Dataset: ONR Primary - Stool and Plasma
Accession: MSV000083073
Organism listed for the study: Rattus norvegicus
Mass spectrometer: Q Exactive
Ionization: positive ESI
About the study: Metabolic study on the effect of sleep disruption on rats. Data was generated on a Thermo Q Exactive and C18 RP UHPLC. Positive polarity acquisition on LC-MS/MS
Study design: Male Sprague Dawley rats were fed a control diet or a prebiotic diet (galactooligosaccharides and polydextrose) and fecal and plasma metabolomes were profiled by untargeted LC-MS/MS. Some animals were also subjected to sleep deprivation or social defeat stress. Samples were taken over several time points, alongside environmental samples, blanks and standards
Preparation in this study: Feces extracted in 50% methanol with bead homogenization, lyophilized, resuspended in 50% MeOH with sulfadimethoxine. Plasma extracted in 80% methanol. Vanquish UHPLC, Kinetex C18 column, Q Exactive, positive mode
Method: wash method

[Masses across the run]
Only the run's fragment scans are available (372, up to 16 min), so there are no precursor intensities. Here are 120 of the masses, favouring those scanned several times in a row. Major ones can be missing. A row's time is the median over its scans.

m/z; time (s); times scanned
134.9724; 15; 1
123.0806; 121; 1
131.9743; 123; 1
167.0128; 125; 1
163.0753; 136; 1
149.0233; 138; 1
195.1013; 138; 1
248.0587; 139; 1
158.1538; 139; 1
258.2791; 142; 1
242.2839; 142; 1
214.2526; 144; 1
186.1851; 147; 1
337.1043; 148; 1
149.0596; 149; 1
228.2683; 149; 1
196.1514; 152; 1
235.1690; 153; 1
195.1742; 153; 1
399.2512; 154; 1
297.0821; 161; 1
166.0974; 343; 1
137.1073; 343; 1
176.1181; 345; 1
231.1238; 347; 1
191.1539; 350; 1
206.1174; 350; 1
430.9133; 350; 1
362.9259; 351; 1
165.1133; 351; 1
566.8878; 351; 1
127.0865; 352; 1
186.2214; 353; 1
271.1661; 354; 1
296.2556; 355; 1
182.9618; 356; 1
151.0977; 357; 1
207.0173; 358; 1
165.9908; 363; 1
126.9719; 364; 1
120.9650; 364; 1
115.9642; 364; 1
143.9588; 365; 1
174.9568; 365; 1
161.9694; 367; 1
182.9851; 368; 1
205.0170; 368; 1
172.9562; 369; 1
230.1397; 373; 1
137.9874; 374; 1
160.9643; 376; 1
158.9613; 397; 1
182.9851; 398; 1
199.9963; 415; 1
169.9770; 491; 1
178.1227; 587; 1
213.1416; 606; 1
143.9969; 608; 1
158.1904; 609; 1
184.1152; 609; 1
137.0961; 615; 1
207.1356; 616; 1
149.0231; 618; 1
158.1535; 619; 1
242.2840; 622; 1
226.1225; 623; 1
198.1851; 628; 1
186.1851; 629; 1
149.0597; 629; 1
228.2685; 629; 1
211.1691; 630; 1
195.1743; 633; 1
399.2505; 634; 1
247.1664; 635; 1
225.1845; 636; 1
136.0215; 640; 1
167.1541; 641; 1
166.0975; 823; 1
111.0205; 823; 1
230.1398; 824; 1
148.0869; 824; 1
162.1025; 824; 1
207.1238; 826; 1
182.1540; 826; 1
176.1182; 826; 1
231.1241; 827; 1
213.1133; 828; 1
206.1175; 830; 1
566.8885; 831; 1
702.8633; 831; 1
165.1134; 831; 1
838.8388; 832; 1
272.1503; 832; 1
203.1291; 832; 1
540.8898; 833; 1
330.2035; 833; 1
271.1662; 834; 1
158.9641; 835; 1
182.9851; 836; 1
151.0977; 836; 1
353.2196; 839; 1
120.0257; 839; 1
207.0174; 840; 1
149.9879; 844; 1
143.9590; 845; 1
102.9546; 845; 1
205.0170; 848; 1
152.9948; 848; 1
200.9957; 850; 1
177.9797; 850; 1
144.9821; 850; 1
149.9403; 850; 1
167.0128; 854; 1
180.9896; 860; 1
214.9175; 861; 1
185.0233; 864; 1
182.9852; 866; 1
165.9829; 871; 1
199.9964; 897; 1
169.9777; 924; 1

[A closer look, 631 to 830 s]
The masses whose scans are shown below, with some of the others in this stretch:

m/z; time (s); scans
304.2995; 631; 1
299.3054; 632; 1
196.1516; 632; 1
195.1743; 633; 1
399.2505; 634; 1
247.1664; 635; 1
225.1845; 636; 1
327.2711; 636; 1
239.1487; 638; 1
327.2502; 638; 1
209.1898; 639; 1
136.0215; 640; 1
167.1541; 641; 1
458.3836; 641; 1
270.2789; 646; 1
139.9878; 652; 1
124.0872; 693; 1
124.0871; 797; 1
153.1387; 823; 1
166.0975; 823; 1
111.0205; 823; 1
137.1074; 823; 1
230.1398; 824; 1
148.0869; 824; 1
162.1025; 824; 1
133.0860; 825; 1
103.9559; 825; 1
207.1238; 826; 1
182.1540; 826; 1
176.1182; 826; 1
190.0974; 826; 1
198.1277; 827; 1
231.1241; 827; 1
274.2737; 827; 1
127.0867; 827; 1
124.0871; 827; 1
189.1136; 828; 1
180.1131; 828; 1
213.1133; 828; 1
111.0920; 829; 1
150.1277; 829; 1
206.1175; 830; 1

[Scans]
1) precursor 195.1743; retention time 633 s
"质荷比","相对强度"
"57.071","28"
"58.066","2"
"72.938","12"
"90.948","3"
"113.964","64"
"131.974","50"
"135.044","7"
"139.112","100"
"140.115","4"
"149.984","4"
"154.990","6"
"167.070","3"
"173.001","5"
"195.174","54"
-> Likely formula C13H22O ([M+H]+, ion C13H23O+). This scan alone may not settle the call.
Assigned peaks:
  m/z 195.174 precursor
  m/z 139.112 C9H15O+ (loss of C4H8)
  m/z 57.071 C4H9+

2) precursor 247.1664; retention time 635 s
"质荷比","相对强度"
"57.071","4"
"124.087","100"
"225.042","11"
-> Ion formula probably C12H19N6+.
Assigned peaks:
  m/z 124.087 C6H10N3+
  m/z 57.071 C4H9+

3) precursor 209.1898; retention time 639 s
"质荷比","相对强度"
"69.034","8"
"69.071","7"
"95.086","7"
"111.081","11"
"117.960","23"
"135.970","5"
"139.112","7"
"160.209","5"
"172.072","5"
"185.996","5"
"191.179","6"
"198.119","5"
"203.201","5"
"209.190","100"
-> Ion formula probably C14H25O+.

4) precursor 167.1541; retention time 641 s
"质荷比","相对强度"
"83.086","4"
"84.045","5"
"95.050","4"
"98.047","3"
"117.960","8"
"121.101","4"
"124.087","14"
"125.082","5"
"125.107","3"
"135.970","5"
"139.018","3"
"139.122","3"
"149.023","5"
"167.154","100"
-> Losses from the precursor: C2H4 to 139.122, C3H6 to 125.107.

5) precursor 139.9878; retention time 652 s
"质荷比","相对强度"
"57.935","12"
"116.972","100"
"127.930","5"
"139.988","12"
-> Reads as inorganic or metal-containing ion. This scan alone may not settle the call.

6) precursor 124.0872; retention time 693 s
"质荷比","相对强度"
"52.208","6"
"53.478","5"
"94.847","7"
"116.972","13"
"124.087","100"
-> Ion formula probably C6H10N3+. This scan alone may not settle the call.

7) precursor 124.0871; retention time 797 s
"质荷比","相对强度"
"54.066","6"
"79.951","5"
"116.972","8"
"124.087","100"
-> Ion formula probably C6H10N3+.

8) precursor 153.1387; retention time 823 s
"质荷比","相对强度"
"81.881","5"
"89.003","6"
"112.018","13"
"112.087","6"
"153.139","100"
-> Ion formula probably C9H17N2+.

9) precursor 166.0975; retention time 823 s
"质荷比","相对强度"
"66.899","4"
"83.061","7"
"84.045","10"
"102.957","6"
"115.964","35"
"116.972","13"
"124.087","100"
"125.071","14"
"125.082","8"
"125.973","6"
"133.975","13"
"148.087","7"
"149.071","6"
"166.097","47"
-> Likely formula C8H11N3O ([M+H]+, ion C8H12N3O+). This scan alone may not settle the call.
Assigned peaks:
  m/z 166.097 precursor
  m/z 149.071 C8H9N2O+ (loss of NH3)
  m/z 148.087 C8H10N3+ (loss of H2O)
  m/z 125.071 C6H9N2O+ (loss of C2H3N)
  m/z 124.087 C6H10N3+ (loss of C2H2O)
  m/z 84.045 C4H6NO+ (loss of C4H6N2)
  m/z 83.061 C4H7N2+ (loss of C4H5NO)

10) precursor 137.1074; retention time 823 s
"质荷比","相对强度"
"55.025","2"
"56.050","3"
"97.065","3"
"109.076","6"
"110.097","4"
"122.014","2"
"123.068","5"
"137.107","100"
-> Likely formula C8H12N2 ([M+H]+, ion C8H13N2+). This scan alone may not settle the call.
Structure candidates for C8H12N2 [M+H]+, most likely first:
  27% 2-ethyl-3,5-dimethylpyrazine, CCc1ncc(C)nc1C
  8% N#CCN1C=CCCCC1 (in silico)
  6% 1-ethyl-3,4-dihydro-2H-pyridine-5-carbonitrile, CCN1C=C(C#N)CCC1
  59% other
Assigned peaks:
  m/z 137.107 precursor
  m/z 110.097 C7H12N+ (loss of HCN)
  m/z 109.076 C6H9N2+ (loss of C2H4)
  m/z 56.050 C3H6N+ (loss of C5H7N)

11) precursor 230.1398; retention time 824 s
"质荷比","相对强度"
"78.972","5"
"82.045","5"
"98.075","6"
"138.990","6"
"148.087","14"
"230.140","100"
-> Ion formula C12H16N5+; adduct and structure open. This scan alone may not settle the call.

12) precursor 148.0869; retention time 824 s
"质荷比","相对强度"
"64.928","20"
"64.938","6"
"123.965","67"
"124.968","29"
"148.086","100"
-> Ion formula probably C8H10N3+. This scan alone may not settle the call.

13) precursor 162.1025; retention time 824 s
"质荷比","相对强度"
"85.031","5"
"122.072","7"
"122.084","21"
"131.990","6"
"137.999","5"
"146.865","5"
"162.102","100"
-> Likely formula C9H11N3 ([M+H]+, ion C9H12N3+).
Assigned peaks:
  m/z 162.102 precursor
  m/z 122.084 C7H10N2+•
  m/z 122.072 C6H8N3+ (loss of C3H4)

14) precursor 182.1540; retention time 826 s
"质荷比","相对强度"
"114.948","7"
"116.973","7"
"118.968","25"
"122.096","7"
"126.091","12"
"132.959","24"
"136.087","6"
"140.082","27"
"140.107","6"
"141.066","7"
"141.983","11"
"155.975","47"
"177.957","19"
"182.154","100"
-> Ion formula probably C11H20NO+. This scan alone may not settle the call. Some main peaks are unassigned, so the spectrum may be mixed.

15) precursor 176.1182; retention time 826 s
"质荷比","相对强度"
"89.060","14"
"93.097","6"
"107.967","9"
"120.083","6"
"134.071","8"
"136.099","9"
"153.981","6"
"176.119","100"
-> Ion formula C10H14N3+; adduct and structure open. This scan alone may not settle the call.

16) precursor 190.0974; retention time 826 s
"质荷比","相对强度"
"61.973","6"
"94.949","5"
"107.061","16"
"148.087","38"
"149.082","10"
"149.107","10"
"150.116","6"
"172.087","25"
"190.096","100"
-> Likely formula C10H11N3O ([M+H]+, ion C10H12N3O+).
Assigned peaks:
  m/z 190.096 precursor
  m/z 172.087 C10H10N3+ (loss of H2O)
  m/z 148.087 C8H10N3+ (loss of C2H2O)
  m/z 107.061 C6H7N2+ (loss of C4H5NO)

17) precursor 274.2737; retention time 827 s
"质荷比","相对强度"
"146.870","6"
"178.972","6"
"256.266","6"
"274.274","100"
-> Ion formula probably C16H36NO2+.

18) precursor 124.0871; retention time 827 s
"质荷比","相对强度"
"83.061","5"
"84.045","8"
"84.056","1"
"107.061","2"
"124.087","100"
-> Ion formula C6H10N3+; adduct and structure open.

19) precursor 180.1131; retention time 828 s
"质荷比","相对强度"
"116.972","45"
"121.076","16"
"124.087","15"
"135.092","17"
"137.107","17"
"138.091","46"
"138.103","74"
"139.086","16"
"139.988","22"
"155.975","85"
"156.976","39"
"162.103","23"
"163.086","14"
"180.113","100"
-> Likely formula C9H13N3O ([M+H]+, ion C9H14N3O+).
Assigned peaks:
  m/z 180.113 precursor
  m/z 163.086 C9H11N2O+ (loss of NH3)
  m/z 162.103 C9H12N3+ (loss of H2O)
  m/z 139.086 C7H11N2O+ (loss of C2H3N)
  m/z 138.103 C7H12N3+ (loss of C2H2O)
  m/z 138.091 C8H12NO+ (loss of CH2N2)
  m/z 137.107 C8H13N2+ (loss of HNCO)
  m/z 135.092 C8H11N2+ (loss of CH3NO)
  m/z 124.087 C6H10N3+ (loss of C3H4O)
  m/z 121.076 C7H9N2+ (loss of C2H5NO)

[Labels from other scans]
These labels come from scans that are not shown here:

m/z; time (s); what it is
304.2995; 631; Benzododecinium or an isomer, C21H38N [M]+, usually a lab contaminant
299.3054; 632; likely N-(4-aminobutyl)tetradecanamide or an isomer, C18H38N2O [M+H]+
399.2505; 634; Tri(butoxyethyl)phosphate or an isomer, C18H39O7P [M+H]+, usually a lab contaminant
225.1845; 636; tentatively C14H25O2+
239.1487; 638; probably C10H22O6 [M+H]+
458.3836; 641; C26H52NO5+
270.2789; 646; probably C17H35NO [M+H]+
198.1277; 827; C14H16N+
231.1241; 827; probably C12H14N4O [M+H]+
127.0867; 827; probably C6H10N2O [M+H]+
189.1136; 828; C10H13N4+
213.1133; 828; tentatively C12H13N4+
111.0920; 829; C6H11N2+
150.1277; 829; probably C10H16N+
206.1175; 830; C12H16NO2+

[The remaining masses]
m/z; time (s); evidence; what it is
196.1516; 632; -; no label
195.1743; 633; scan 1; probably C13H22O [M+H]+
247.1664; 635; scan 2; tentatively C12H19N6+
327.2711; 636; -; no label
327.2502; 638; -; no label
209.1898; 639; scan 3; tentatively C14H25O+
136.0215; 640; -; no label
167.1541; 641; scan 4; no label
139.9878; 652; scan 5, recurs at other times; probably an inorganic or metal-containing ion (perhaps background, or a peak's tail)
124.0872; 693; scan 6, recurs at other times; tentatively C6H10N3+ (perhaps background, or a peak's tail)
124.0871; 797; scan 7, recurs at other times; tentatively C6H10N3+ (perhaps background, or a peak's tail)
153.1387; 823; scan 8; tentatively C9H17N2+
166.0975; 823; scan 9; probably C8H11N3O [M+H]+
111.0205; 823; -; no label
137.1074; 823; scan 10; probably C8H12N2 [M+H]+
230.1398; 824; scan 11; probably C12H16N5+
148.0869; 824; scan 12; tentatively C8H10N3+
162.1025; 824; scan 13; probably C9H11N3 [M+H]+
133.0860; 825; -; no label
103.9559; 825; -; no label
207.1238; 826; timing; probably [M+NH4]+ of the molecule that gives 190.0974 (C10H11N3O)
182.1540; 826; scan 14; tentatively C11H20NO+ (the spectrum may be mixed)
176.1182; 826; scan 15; probably C10H14N3+
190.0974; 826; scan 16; probably C10H11N3O [M+H]+
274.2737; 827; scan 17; tentatively C16H36NO2+
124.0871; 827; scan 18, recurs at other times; probably C6H10N3+ (perhaps background, or a peak's tail)
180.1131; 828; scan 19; probably C9H13N3O [M+H]+

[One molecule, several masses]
- At 826 s, 2 masses probably come from one molecule, C10H11N3O: 190.0974 [M+H]+ and 207.1238 [M+NH4]+.